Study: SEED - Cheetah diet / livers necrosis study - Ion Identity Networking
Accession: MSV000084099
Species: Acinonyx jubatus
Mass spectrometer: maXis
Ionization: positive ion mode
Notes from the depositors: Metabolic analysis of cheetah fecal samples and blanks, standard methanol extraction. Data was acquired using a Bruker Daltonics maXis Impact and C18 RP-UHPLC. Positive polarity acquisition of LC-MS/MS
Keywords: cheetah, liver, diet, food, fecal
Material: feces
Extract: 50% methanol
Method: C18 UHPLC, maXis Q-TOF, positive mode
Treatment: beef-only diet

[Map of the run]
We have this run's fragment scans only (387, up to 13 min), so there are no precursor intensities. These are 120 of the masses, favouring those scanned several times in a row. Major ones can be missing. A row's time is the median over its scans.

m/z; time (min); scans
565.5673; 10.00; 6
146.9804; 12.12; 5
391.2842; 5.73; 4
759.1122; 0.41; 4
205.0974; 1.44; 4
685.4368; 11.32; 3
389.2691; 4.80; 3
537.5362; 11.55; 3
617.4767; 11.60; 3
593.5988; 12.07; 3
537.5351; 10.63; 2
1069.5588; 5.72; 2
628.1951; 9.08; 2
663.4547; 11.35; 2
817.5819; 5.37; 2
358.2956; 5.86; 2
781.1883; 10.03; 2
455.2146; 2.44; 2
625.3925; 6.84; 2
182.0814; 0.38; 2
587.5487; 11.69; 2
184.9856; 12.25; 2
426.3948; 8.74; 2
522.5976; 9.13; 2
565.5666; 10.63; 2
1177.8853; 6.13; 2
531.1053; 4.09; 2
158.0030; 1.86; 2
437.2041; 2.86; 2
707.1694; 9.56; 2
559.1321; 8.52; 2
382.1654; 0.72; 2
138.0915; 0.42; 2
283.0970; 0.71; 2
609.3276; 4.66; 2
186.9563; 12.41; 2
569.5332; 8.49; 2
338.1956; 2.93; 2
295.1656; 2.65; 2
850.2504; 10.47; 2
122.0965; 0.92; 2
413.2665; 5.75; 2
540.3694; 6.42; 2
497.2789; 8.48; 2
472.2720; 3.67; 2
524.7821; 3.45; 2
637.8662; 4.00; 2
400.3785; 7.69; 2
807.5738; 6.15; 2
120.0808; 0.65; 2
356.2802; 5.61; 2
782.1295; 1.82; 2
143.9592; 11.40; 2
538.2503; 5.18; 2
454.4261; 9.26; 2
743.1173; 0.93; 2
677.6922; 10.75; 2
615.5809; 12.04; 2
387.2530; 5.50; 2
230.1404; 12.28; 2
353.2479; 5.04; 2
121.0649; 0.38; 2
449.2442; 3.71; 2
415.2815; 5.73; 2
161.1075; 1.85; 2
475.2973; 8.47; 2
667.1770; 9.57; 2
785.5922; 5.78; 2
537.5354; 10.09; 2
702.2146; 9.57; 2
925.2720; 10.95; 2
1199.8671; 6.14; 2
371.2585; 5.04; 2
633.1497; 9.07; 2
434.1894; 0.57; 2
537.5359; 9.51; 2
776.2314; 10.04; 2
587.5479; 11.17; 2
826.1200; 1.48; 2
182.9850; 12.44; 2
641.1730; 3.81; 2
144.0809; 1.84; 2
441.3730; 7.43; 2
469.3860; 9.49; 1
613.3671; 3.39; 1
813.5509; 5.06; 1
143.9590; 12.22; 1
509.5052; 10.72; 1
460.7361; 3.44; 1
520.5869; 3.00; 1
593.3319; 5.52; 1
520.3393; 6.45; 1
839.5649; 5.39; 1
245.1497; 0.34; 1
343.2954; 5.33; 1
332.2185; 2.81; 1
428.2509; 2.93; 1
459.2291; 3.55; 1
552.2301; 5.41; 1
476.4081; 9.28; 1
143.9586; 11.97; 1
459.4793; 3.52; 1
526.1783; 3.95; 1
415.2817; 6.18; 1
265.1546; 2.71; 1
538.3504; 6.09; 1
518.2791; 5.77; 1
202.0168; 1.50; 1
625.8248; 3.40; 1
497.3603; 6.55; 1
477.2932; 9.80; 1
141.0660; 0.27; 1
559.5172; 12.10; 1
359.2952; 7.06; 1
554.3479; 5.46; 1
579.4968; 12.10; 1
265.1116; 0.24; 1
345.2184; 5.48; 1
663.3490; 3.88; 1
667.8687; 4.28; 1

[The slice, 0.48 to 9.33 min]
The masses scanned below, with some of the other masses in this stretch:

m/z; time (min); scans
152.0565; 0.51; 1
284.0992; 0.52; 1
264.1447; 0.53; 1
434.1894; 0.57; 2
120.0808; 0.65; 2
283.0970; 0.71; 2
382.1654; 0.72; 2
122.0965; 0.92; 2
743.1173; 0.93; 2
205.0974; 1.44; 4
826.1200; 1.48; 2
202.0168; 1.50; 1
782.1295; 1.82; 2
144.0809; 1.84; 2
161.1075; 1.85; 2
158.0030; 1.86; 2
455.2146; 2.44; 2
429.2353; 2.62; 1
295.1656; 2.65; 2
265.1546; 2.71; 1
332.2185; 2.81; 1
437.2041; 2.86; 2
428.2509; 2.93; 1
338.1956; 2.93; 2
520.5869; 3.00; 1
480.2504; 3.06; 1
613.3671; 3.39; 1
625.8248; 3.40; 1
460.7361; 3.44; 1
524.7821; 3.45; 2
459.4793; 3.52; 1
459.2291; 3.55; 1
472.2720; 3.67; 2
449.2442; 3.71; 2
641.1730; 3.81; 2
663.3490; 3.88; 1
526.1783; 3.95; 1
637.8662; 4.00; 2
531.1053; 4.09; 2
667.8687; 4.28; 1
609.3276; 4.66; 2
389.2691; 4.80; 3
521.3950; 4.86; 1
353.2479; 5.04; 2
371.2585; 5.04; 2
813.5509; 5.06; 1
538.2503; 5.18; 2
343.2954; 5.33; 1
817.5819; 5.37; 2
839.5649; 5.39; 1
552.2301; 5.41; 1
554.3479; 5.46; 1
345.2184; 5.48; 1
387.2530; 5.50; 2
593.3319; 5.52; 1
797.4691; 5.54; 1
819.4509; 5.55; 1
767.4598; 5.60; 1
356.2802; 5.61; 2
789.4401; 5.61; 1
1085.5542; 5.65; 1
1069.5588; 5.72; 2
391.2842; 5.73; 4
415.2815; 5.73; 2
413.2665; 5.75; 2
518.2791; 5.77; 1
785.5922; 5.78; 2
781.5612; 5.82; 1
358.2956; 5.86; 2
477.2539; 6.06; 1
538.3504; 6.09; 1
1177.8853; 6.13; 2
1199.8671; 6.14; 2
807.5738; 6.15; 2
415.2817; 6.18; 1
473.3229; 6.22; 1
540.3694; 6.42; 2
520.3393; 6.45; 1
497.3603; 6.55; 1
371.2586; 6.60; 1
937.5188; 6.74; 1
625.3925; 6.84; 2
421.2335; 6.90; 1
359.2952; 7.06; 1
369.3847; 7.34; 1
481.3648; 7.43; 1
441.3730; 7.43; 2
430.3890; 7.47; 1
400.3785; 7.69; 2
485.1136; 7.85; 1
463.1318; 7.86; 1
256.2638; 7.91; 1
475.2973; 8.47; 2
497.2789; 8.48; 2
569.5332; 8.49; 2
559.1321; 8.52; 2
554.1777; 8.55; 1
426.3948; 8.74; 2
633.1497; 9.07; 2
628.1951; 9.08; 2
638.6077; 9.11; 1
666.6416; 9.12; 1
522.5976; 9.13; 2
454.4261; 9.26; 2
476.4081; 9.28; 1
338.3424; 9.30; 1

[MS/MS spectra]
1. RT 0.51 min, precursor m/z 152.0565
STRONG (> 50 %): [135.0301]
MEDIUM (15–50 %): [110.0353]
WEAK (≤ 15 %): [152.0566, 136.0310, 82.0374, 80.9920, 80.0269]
The ion is C5H6N5O+. Class: Imidazopyrimidines.
Peaks: 110.0353 C4H4N3O+ (CH2N2 lost); 135.0301 C5H3N4O+ (NH3 lost); 152.0566 C5H6N5O+ (precursor)

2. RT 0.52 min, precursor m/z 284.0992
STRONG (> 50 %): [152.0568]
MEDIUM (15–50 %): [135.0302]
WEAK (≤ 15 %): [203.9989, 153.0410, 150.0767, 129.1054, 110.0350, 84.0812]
C10H14N5O5+; most likely C10H13N5O5 as [M+H]+. No structure assigned. Class: Purine nucleosides.
Peaks: 84.0812 C5H10N+; 110.0350 C4H4N3O+; 135.0302 C5H3N4O+; 152.0568 C5H6N5O+; 153.0410 C5H5N4O2+
Ranked candidates for C10H13N5O5 [M+H]+: Guanosine, Nc1nc2c(ncn2C2OC(CO)C(O)C2O)c(=O)[nH]1: 42%; other: 58%

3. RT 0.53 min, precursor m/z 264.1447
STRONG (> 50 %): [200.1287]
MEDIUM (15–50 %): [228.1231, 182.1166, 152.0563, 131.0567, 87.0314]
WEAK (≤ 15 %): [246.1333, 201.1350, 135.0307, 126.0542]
C11H22NO6+; most likely C11H21NO6 as [M+H]+. No structure assigned. Class: Carboxylic acids and derivatives.
Peaks: 126.0542 C6H8NO2+; 152.0563 C4H10NO5+; 200.1287 C10H18NO3+ (CH2O2 + H2O lost); 228.1231 C11H18NO4+ (2 H2O lost); 246.1333 C11H20NO5+ (H2O lost)
Ranked candidates for C11H21NO6 [M+H]+: CC(C)CC(NCC(=O)C(O)C(O)CO)C(=O)O: 19%; CC(C)CC(NCC1(O)OCC(O)C1O)C(=O)O (in silico): 16%; other: 65%

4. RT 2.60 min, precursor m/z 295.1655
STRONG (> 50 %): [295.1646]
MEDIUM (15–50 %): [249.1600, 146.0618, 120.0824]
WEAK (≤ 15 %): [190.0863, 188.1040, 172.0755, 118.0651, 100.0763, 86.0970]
The ion is C15H23N2O4+.
Peaks: 86.0970 C5H12N+; 100.0763 C5H10NO+; 118.0651 C8H8N+; 190.0863 C11H12NO2+; 249.1600 C14H21N2O2+ (CH2O2 lost); 295.1646 C15H23N2O4+ (precursor)
Ranked candidates for C15H22N2O4 [M+H]+: NCCCCC(NC(Cc1ccccc1)C(=O)O)C(=O)O: 9%; 2-(6-aminohexanoylamino)-3-(4-hydroxyphenyl)propanoic acid, NCCCCCC(=O)NC(Cc1ccc(O)cc1)C(=O)O: 6%; other: 85%

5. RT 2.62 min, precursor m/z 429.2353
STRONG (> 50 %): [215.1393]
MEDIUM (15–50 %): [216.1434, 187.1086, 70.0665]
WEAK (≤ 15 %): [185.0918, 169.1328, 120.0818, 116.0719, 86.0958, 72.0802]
C19H33N4O7+; most likely C19H32N4O7 as [M+H]+. No structure assigned. Class: Polypeptides.
Peaks: 72.0802 C4H10N+; 86.0958 C5H12N+; 120.0818 C8H10N+; 169.1328 C9H17N2O+; 185.0918 C8H13N2O3+; 187.1086 C8H15N2O3+; 215.1393 C10H19N2O3+
Ranked candidates for C19H32N4O7 [M+H]+: CC(C)C(N)C(=O)NC(CC(=O)O)C(=O)N1CCCC1C(=O)NC(C(=O)O)C(C)C (in silico): 22%; other: 78%

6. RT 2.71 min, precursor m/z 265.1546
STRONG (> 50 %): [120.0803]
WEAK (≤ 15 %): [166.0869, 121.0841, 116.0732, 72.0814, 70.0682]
C14H21N2O3+; most likely C14H20N2O3 as [M+H]+. No structure assigned. Class: Carboxylic acids and derivatives.
Peaks: 72.0814 C4H10N+; 120.0803 C8H10N+; 166.0869 C9H12NO2+ (C5H9NO lost)

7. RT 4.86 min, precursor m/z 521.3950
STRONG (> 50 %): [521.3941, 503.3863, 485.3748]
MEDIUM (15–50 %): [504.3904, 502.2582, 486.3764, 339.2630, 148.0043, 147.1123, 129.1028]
[M+H]+ of C30H52N2O5: Lys-DCA, CC(CCC(=O)NC(CCCCN)C(=O)O)C1CCC2C3CCC4CC(O)CCC4(C)C3CC(O)C12C, or an isomer much like it. Class: Steroids and steroid derivatives.
Peaks: 129.1028 C6H13N2O+; 147.1123 C6H15N2O2+; 339.2630 C19H35N2O3+; 485.3748 C30H49N2O3+ (2 H2O lost); 503.3863 C30H51N2O4+ (H2O lost); 521.3941 C30H53N2O5+ (precursor)
Ranked candidates for C30H52N2O5 [M+H]+: Lys-DCA, CC(CCC(=O)NC(CCCCN)C(=O)O)C1CCC2C3CCC4CC(O)CCC4(C)C3CC(O)C12C: 14%; CC(CCC(=O)NCCCCC(N)C(=O)O)C1CCC2C3CCC4CC(O)CCC4(C)C3CC(O)C12C: 3%; other: 83%

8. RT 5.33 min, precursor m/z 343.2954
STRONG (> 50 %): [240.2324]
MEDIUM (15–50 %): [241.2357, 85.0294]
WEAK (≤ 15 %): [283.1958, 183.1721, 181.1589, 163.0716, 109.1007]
The ion is C19H39N2O3+. Class: Carboxylic acids and derivatives.
Peaks: 85.0294 C4H5O2+; 109.1007 C8H13+; 181.1589 C12H21O+; 240.2324 C15H30NO+

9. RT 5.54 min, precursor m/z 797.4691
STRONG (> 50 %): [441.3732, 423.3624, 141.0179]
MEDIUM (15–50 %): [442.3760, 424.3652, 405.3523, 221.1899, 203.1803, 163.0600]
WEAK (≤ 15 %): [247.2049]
Tentatively Soyasaponin III, CC1(C)CC(O)C2(C)CCC3(C)C(=CCC4C5(C)CCC(OC6OC(C(=O)O)C(O)C(O)C6OC6OC(CO)C(O)C(O)C6O)C(C)(CO)C5CCC43C)C2C1 or a related isomer (C42H68O14, [M+H]+). Class: Prenol lipids.
Peaks: 141.0179 C6H5O4+; 163.0600 C6H11O5+; 203.1803 C15H23+; 221.1899 C15H25O+; 247.2049 C17H27O+; 405.3523 C30H45+; 423.3624 C30H47O+; 441.3732 C30H49O2+

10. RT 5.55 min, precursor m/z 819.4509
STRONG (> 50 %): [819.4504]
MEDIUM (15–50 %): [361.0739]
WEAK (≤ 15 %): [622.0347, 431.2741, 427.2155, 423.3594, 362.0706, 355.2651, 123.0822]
Appears at about the same time as scan 9, and the two masses fit one molecule, C42H68O14, as [M+H]+ there and [M+Na]+ here. Tentatively Soyasaponin III, CC1(C)CC(O)C2(C)CCC3(C)C(=CCC4C5(C)CCC(OC6OC(C(=O)O)C(O)C(O)C6OC6OC(CO)C(O)C(O)C6O)C(C)(CO)C5CCC43C)C2C1 or a related isomer (C42H68O14, [M+Na]+). Class: Prenol lipids.
Peaks: 355.2651 C24H35O2+; 361.0739 C12H18NaO11+; 423.3594 C28H48NaO+; 431.2741 C33H35+; 819.4504 C42H68NaO14+ (precursor)

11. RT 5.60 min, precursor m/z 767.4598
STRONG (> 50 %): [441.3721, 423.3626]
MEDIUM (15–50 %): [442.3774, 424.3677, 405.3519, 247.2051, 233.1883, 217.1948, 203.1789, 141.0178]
Likely Soyasaponin IV, CC1(C)CC(O)C2(C)CCC3(C)C(=CCC4C5(C)CCC(OC6OC(C(=O)O)C(O)C(O)C6OC6OCC(O)C(O)C6O)C(C)(CO)C5CCC43C)C2C1 or a close isomer (C41H66O13, [M+H]+).
Peaks: 141.0178 C6H5O4+; 203.1789 C15H23+; 217.1948 C16H25+; 247.2051 C17H27O+; 405.3519 C30H45+; 423.3626 C30H47O+; 441.3721 C30H49O2+
Ranked candidates for C41H66O13 [M+H]+: Soyasaponin IV, CC1(C)CC(O)C2(C)CCC3(C)C(=CCC4C5(C)CCC(OC6OC(C(=O)O)C(O)C(O)C6OC6OCC(O)C(O)C6O)C(C)(CO)C5CCC43C)C2C1: 31%; CC1(C)CC(O)C2(C)CCC3(C)C(=CCC4C5(C)CCC(OC6OC(C(=O)O)C(O)C(O)C6OC6OC(CO)C(O)C6O)C(C)(CO)C5CCC43C)C2C1: 5%; other: 64%

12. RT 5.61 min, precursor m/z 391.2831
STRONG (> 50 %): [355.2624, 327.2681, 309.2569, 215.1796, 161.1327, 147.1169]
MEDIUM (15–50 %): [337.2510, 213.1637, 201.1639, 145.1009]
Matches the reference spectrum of 12-Ketolithocholic acid. Formula C24H38O4, ion [M+H]+, structure CC(CCC(=O)O)C1CCC2C3CCC4CC(O)CCC4(C)C3CC(=O)C12C. Class: Lipids and lipid-like molecules / Steroids and steroid derivatives.
Peaks: 145.1009 C11H13+; 147.1169 C11H15+; 161.1327 C12H17+; 201.1639 C15H21+; 213.1637 C16H21+; 215.1796 C16H23+; 309.2569 C23H33+; 327.2681 C23H35O+ (CH2O2 + H2O lost); 355.2624 C24H35O2+ (2 H2O lost)

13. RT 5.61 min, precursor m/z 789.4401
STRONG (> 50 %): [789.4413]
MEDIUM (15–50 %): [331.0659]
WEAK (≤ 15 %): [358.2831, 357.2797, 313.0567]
Appears at about the same time as scan 11, and together they fit one molecule, C41H66O13, as [M+H]+ there and [M+Na]+ here. The ion is then C41H66NaO13+.
Peaks: 313.0567 C13H13O9+; 331.0659 C13H15O10+; 357.2797 C24H37O2+; 789.4413 C41H66NaO13+ (precursor)
Ranked candidates for C41H66O13 [M+Na]+: Soyasaponin IV, CC1(C)CC(O)C2(C)CCC3(C)C(=CCC4C5(C)CCC(OC6OC(C(=O)O)C(O)C(O)C6OC6OCC(O)C(O)C6O)C(C)(CO)C5CCC43C)C2C1: 11%; CC1(C)CC(O)C2(C)CCC3(C)C(=CCC4C5(C)CCC(OC6OC(C(=O)O)C(O)C(O)C6OC6OC(CO)C(O)C6O)C(C)(CO)C5CCC43C)C2C1: 8%; other: 81%

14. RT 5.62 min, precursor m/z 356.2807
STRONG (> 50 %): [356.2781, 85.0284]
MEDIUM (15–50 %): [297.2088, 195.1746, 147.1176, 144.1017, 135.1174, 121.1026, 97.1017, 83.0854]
The ion is C20H38NO4+. Class: Fatty Acyls.
Peaks: 83.0854 C6H11+; 85.0284 C4H5O2+; 97.1017 C7H13+; 135.1174 C10H15+; 144.1017 C7H14NO2+; 147.1176 C11H15+; 195.1746 C13H23O+; 356.2781 C20H38NO4+ (precursor)

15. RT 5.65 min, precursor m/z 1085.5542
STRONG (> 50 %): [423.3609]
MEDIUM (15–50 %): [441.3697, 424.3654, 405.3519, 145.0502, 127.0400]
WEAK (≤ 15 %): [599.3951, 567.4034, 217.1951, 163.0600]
Tentatively CC1=C(O)C(=O)CC(OC2CC(C)(C)CC3C4=CCC5C6(C)CCC(OC7OC(C(=O)O)C(O)C(O)C7OC7OC(CO)C(O)C(O)C7OC7OC(CO)C(O)C(O)C7O)C(C)(CO)C6CCC5(C)C4(C)CCC23C)O1 or a related isomer (C54H84O22, [M+H]+). Class: Prenol lipids.
Peaks: 127.0400 C6H7O3+; 145.0502 C6H9O4+; 163.0600 C6H11O5+; 217.1951 C16H25+; 405.3519 C30H45+; 423.3609 C30H47O+; 599.3951 C36H55O7+

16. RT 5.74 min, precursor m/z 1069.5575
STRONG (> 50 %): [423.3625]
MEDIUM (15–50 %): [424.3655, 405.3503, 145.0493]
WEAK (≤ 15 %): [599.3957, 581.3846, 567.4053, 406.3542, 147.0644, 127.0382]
Likely Soyasaponin bg, CC1=C(O)C(=O)CC(OC2CC(C)(C)CC3C4=CCC5C6(C)CCC(OC7OC(C(=O)O)C(O)C(O)C7OC7OC(CO)C(O)C(O)C7OC7OC(C)C(O)C(O)C7O)C(C)(CO)C6CCC5(C)C4(C)CCC23C)O1 or a close isomer (C54H84O21, [M+H]+).
Peaks: 127.0382 C6H7O3+; 145.0493 C6H9O4+; 147.0644 C6H11O4+; 405.3503 C30H45+; 423.3625 C30H47O+; 599.3957 C36H55O7+

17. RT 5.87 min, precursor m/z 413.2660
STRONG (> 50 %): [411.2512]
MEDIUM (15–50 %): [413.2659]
This mass peaks at the same time as that of scan 12, and together they fit one molecule, C24H38O4, as [M+H]+ there and [M+Na]+ here. That would make the ion C24H38NaO4+.

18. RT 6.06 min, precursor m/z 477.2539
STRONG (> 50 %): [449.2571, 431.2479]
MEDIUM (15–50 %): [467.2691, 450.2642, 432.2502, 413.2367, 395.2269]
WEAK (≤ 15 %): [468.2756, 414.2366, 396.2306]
Precursor loses CH2O2 to 431.2479, CH2O2 + H2O to 413.2367. Formula: undetermined. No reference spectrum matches.

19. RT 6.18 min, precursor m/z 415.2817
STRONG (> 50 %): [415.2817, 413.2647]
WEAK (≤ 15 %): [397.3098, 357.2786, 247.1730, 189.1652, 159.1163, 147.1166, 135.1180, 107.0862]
Tentative composition C24H40NaO4+. This scan alone may not settle the call.

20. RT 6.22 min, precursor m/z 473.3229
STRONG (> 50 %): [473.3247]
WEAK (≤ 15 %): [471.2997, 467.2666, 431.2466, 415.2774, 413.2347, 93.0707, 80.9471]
Tentative composition C27H46NaO5+. This scan alone may not settle the call.

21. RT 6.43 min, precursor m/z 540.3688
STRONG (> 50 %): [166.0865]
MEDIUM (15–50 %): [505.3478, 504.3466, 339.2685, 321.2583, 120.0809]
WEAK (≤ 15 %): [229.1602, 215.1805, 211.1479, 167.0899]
Likely Phe-DCA, CC(CCC(=O)NC(Cc1ccccc1)C(=O)O)C1CCC2C3CCC4CC(O)CCC4(C)C3CC(O)C12C (C33H49NO5, [M+H]+). Class: Steroids and steroid derivatives.
Peaks: 120.0809 C8H10N+ phenylalanine immonium; 166.0865 C9H12NO2+; 211.1479 C16H19+; 215.1805 C16H23+; 321.2583 C24H33+; 339.2685 C24H35O+; 504.3466 C33H46NO3+ (2 H2O lost)
Ranked candidates for C33H49NO5 [M+H]+: Phe-DCA, CC(CCC(=O)NC(Cc1ccccc1)C(=O)O)C1CCC2C3CCC4CC(O)CCC4(C)C3CC(O)C12C: 73%; Phenylalanine conjugated chenodeoxycholic acid, CC(CCC(=O)NC(Cc1ccccc1)C(=O)O)C1CCC2C3C(O)CC4CC(O)CCC4(C)C3CCC12C: 4%; other: 23%

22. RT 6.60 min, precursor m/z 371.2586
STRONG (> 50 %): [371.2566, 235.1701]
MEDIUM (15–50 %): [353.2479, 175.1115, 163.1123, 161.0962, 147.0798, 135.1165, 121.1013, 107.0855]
Likely 3-oxochola-4,6-dien-24-oate, CC(CCC(=O)O)C1CCC2C3C=CC4=CC(=O)CCC4(C)C3CCC12C (C24H34O3, [M+H]+). Class: Steroids and steroid derivatives.
Peaks: 107.0855 C8H11+; 121.1013 C9H13+; 135.1165 C10H15+; 147.0798 C10H11O+; 161.0962 C11H13O+; 163.1123 C11H15O+; 175.1115 C12H15O+; 235.1701 C15H23O2+; 353.2479 C24H33O2+ (H2O lost); 371.2566 C24H35O3+ (precursor)
Ranked candidates for C24H34O3 [M+H]+: 3-oxochola-4,6-dien-24-oate, CC(CCC(=O)O)C1CCC2C3C=CC4=CC(=O)CCC4(C)C3CCC12C: 84%; C=CCC1CC2=CC(=O)CCC2(C)C2CCC3(C)C(CC(=O)O)CCC3C12: 3%; other: 13%

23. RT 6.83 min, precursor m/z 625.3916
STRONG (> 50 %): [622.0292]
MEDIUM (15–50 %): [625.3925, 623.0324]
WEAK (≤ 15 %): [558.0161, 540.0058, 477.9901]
Tentative composition C34H57O10+. This spectrum alone may not be enough to confirm it. Some main peaks are unassigned, so the spectrum may be mixed.

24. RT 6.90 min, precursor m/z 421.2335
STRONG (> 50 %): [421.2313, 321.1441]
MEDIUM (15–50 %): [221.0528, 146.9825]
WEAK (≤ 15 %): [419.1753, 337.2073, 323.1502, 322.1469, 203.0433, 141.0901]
Neutral formula C18H39O7P ([M+Na]+); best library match Tri(butoxyethyl)phosphate, SMILES CCCCOCCOP(=O)(OCCOCCCC)OCCOCCCC. (Organic acids and derivatives > Organic phosphoric acids and derivatives).
Peaks: 146.9825 C2H5NaO4P+; 321.1441 C12H27NaO6P+; 421.2313 C18H39NaO7P+ (precursor)

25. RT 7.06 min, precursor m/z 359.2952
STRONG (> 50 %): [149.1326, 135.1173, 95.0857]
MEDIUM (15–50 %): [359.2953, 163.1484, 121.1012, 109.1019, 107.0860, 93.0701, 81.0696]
The ion is C24H39O2+. Class: Steroids and steroid derivatives.
Peaks: 81.0696 C6H9+; 93.0701 C7H9+; 95.0857 C7H11+; 107.0860 C8H11+; 109.1019 C8H13+; 121.1012 C9H13+; 135.1173 C10H15+; 149.1326 C11H17+; 163.1484 C12H19+; 359.2953 C24H39O2+ (precursor)

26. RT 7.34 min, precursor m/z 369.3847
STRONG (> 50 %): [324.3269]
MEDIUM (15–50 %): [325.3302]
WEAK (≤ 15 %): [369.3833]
Tentatively Stearamidopropyl dimethylamine, CCCCCCCCCCCCCCCCCC(=O)NCCCN(C)C or a related isomer (C23H48N2O, [M+H]+). Class: Fatty Acyls.
Peaks: 324.3269 C21H42NO+ (C2H7N lost); 369.3833 C23H49N2O+ (precursor)

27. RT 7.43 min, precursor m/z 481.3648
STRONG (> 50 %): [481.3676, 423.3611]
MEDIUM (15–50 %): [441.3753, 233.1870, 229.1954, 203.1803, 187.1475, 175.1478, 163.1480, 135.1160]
C30H50NaO3+; most likely C30H50O3 as [M+Na]+. No structure assigned.
Peaks: 135.1160 C10H15+; 163.1480 C12H19+; 175.1478 C13H19+; 187.1475 C14H19+; 203.1803 C15H23+; 229.1954 C17H25+; 233.1870 C14H26NaO+; 481.3676 C30H50NaO3+ (precursor)

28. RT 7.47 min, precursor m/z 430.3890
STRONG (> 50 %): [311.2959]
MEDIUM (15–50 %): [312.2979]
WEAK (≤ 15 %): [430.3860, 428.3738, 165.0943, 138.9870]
The ion is C25H52NO4+. This scan alone may not settle the call.
Peaks: 311.2959 C20H39O2+; 430.3860 C25H52NO4+ (precursor)

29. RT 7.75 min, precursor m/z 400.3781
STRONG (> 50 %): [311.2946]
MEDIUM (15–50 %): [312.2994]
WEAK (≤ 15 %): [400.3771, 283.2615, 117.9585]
The ion is C24H50NO3+.
Peaks: 311.2946 C20H39O2+ (C4H11NO lost); 400.3771 C24H50NO3+ (precursor)
Ranked candidates for C24H50NO3 [M]+: 2-hydroxyethyl-dimethyl-(2-octadecanoyloxyethyl)azanium, CCCCCCCCCCCCCCCCCC(=O)OCC[N+](C)(C)CCO: 40%; other: 60%

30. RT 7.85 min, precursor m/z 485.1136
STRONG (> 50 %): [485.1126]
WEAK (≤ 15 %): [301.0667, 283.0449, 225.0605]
Reads as siloxane background ion. This scan alone may not settle the call.

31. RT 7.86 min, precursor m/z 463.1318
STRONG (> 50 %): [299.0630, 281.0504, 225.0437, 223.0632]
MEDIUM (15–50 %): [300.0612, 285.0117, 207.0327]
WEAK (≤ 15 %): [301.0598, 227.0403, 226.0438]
Formula: undetermined. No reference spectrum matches.

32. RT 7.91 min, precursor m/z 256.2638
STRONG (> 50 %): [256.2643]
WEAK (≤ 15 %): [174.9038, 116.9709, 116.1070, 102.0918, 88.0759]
C16H34NO+; most likely C16H33NO as [M+H]+. No structure assigned.
Peaks: 88.0759 C4H10NO+; 102.0918 C5H12NO+; 116.1070 C6H14NO+; 256.2643 C16H34NO+ (precursor)

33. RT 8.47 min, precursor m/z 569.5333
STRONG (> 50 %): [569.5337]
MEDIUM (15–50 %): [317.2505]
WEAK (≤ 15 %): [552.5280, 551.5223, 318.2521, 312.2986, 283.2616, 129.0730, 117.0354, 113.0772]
Reads as inorganic or metal-containing ion. This scan alone may not settle the call.

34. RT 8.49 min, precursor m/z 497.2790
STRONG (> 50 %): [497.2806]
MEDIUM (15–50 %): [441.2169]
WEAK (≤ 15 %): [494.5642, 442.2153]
C28H43NaO4P+; most likely C28H43O4P as [M+Na]+. No structure assigned. Class: Organic phosphoric acids and derivatives. This ion alone may not settle the call.
Peaks: 441.2169 C24H35NaO4P+ (C4H8 lost); 497.2806 C28H43NaO4P+ (precursor)

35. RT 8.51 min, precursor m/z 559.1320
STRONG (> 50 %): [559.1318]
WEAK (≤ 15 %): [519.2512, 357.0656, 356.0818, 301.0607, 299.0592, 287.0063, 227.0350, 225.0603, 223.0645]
Reads as siloxane background ion. This scan alone may not settle the call.

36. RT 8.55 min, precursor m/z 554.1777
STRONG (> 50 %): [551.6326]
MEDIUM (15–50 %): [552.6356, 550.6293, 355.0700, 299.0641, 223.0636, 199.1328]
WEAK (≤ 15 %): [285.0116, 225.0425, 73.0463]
Reads as siloxane background ion.

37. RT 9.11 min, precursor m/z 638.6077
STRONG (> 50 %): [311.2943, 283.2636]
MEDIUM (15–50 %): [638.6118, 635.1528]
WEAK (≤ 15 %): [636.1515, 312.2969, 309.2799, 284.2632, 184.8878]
Tentative composition C40H80NO4+.
Peaks: 283.2636 C18H35O2+; 309.2799 C20H37O2+; 311.2943 C20H39O2+; 638.6118 C40H80NO4+ (precursor)

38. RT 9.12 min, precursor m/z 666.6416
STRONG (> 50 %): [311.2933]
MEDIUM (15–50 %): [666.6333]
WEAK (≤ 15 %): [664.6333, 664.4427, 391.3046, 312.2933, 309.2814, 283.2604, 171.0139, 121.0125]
Tentative formulas, best first: C42H84NO4+, score 0.37. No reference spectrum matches.

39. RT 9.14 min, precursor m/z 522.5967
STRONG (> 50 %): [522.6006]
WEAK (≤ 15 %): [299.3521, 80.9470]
The ion is C36H76N+. This scan alone may not settle the call.

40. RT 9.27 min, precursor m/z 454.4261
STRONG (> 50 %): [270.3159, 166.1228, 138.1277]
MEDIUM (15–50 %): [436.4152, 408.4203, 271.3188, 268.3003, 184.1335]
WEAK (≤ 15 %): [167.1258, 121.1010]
Tentatively 10-(octadecylamino)-10-oxodecanoic acid, CCCCCCCCCCCCCCCCCCNC(=O)CCCCCCCCC(=O)O or a related isomer (C28H55NO3, [M+H]+). Class: Fatty Acyls.
Peaks: 121.1010 C9H13+; 138.1277 C9H16N+; 166.1228 C10H16NO+; 184.1335 C10H18NO2+; 268.3003 C18H38N+; 270.3159 C18H40N+; 408.4203 C27H54NO+ (CH2O2 lost); 436.4152 C28H54NO2+ (H2O lost)

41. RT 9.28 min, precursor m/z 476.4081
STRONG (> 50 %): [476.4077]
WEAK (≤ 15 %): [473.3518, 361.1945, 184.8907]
Elutes with scan 40, and the two masses fit one molecule, C28H55NO3, as [M+H]+ there and [M+Na]+ here. The ion is then C28H55NNaO3+.

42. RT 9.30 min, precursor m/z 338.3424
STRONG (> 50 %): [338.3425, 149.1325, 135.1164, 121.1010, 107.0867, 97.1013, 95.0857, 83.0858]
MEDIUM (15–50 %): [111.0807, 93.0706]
C22H44NO+; most likely C22H43NO as [M+H]+. No structure assigned. Class: Fatty Acyls.
Peaks: 83.0858 C6H11+; 93.0706 C7H9+; 95.0857 C7H11+; 97.1013 C7H13+; 111.0807 C7H11O+; 121.1010 C9H13+; 135.1164 C10H15+; 149.1325 C11H17+; 338.3425 C22H44NO+ (precursor)

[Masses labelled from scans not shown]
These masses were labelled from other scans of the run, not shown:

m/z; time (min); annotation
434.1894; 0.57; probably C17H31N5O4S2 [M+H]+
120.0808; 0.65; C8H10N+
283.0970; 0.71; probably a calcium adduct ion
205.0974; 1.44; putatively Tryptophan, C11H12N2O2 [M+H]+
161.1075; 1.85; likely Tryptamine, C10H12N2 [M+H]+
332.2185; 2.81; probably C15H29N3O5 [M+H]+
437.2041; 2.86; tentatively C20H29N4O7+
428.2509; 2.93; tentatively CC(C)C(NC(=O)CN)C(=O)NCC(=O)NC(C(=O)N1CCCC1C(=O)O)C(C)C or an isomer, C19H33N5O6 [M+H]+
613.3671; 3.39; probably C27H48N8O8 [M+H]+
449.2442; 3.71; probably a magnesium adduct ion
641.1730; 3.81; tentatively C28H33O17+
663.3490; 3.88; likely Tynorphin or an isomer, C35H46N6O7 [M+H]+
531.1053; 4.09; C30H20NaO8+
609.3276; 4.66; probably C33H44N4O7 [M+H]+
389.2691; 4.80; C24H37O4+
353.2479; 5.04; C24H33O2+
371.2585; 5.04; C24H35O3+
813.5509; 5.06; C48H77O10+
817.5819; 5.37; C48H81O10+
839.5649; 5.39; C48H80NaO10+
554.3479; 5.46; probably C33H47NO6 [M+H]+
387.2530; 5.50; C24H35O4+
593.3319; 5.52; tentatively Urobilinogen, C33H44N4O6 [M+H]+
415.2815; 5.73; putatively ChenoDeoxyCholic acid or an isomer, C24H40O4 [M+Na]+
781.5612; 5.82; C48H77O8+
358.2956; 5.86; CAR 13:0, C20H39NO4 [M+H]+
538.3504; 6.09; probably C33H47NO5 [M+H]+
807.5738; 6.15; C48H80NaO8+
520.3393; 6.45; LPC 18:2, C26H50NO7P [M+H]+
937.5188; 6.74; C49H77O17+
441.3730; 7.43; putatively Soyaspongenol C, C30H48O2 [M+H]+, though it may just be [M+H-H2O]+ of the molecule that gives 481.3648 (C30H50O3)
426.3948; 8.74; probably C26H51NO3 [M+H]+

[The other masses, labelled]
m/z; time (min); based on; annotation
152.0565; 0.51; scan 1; C5H6N5O+
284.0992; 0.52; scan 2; probably C10H13N5O5 [M+H]+
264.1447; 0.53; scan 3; probably C11H21NO6 [M+H]+
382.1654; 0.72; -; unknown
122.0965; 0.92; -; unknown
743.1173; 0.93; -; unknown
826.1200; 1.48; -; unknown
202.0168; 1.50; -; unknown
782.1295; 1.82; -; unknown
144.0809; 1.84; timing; probably [M+H-NH3]+ of the molecule that gives 161.1075 (likely Tryptamine)
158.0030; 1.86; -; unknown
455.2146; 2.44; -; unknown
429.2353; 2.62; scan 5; probably C19H32N4O7 [M+H]+
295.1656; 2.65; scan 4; C15H23N2O4+
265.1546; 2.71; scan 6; probably C14H20N2O3 [M+H]+
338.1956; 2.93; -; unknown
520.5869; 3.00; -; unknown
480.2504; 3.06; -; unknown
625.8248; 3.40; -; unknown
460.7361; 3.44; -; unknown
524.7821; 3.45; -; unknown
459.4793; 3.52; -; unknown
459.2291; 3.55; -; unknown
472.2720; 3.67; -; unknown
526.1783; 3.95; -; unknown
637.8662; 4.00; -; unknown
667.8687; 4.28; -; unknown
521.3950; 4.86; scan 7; Lys-DCA or an isomer, C30H52N2O5 [M+H]+
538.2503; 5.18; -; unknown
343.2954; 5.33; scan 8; C19H39N2O3+
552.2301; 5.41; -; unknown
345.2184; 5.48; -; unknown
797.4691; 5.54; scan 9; tentatively Soyasaponin III or an isomer, C42H68O14 [M+H]+
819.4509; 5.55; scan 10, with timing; probably [M+Na]+ of the molecule that gives 797.4691 (tentatively Soyasaponin III or an isomer)
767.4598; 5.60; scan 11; likely Soyasaponin IV or an isomer, C41H66O13 [M+H]+
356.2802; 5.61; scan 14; C20H38NO4+
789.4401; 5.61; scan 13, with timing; probably [M+Na]+ of the molecule that gives 767.4598 (likely Soyasaponin IV or an isomer)
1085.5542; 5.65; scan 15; tentatively CC1=C(O)C(=O)CC(OC2CC(C)(C)CC3C4=CCC5C6(C)CCC(OC7OC(C(=O)O)C(O)C(O)C7OC7OC(CO)C(O)C(O)C7OC7OC(CO)C(O)C(O)C7O)C(C)(CO)C6CCC5(C)C4(C)CCC23C)O1 or an isomer, C54H84O22 [M+H]+
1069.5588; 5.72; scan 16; likely Soyasaponin bg or an isomer, C54H84O21 [M+H]+
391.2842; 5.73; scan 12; putatively 12-Ketolithocholic acid, C24H38O4 [M+H]+
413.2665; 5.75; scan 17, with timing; probably [M+Na]+ of the molecule that gives 391.2842 (putatively 12-Ketolithocholic acid)
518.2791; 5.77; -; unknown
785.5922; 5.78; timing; probably [2M+H]+ of the molecule that gives 415.2815 (putatively ChenoDeoxyCholic acid or an isomer)
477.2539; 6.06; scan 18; unknown
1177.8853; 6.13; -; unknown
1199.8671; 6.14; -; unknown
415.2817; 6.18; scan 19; tentatively C24H40NaO4+
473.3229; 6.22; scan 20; tentatively C27H46NaO5+
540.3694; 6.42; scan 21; likely Phe-DCA, C33H49NO5 [M+H]+
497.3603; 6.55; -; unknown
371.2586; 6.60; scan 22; likely 3-oxochola-4,6-dien-24-oate, C24H34O3 [M+H]+
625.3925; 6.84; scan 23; tentatively C34H57O10+ (the spectrum may be mixed)
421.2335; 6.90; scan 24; putatively Tri(butoxyethyl)phosphate, C18H39O7P [M+Na]+, usually a lab contaminant
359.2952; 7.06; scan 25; C24H39O2+
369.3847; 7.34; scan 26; tentatively Stearamidopropyl dimethylamine or an isomer, C23H48N2O [M+H]+, usually a lab contaminant
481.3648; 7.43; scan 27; probably C30H50O3 [M+Na]+
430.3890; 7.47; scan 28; probably C25H52NO4+
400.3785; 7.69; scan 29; C24H50NO3+
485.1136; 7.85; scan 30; probably a siloxane background ion
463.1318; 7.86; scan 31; unknown
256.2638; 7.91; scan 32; probably C16H33NO [M+H]+
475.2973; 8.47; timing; probably [M+H]+ of the molecule that gives 497.2789 (C28H43O4P)
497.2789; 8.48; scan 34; probably C28H43O4P [M+Na]+
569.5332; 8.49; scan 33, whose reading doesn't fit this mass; unknown
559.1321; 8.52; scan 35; probably a siloxane background ion
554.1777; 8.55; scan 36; probably a siloxane background ion
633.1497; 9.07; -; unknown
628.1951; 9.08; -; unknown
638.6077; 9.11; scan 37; tentatively C40H80NO4+
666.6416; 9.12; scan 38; unknown
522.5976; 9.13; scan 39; probably C36H76N+
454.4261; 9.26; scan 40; tentatively 10-(octadecylamino)-10-oxodecanoic acid or an isomer, C28H55NO3 [M+H]+, usually a lab contaminant
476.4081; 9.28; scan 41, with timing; probably [M+Na]+ of the molecule that gives 454.4261 (tentatively 10-(octadecylamino)-10-oxodecanoic acid or an isomer), usually a lab contaminant
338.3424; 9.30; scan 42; probably C22H43NO [M+H]+

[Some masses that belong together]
- At 1.85 min, 2 masses probably come from one molecule, likely Tryptamine (C10H12N2): 161.1075 [M+H]+ and 144.0809 [M+H-NH3]+.
- At 5.54 min, 2 masses probably come from one molecule, tentatively Soyasaponin III or an isomer (C42H68O14): 797.4691 [M+H]+ and 819.4509 [M+Na]+.
- At 5.60 min, 2 masses probably come from one molecule, likely Soyasaponin IV or an isomer (C41H66O13): 767.4598 [M+H]+ and 789.4401 [M+Na]+.
- At 5.73 min, 2 masses probably come from one molecule, putatively 12-Ketolithocholic acid (C24H38O4): 391.2842 [M+H]+ and 413.2665 [M+Na]+.
- At 5.73 min, 2 masses probably come from one molecule, putatively ChenoDeoxyCholic acid or an isomer (C24H40O4): 415.2815 [M+Na]+ and 785.5922 [2M+H]+.
- At 8.48 min, 2 masses probably come from one molecule, C28H43O4P: 497.2789 [M+Na]+ and 475.2973 [M+H]+.
- At 9.26 min, 2 masses probably come from one molecule, tentatively 10-(octadecylamino)-10-oxodecanoic acid or an isomer (C28H55NO3), usually a lab contaminant: 454.4261 [M+H]+ and 476.4081 [M+Na]+.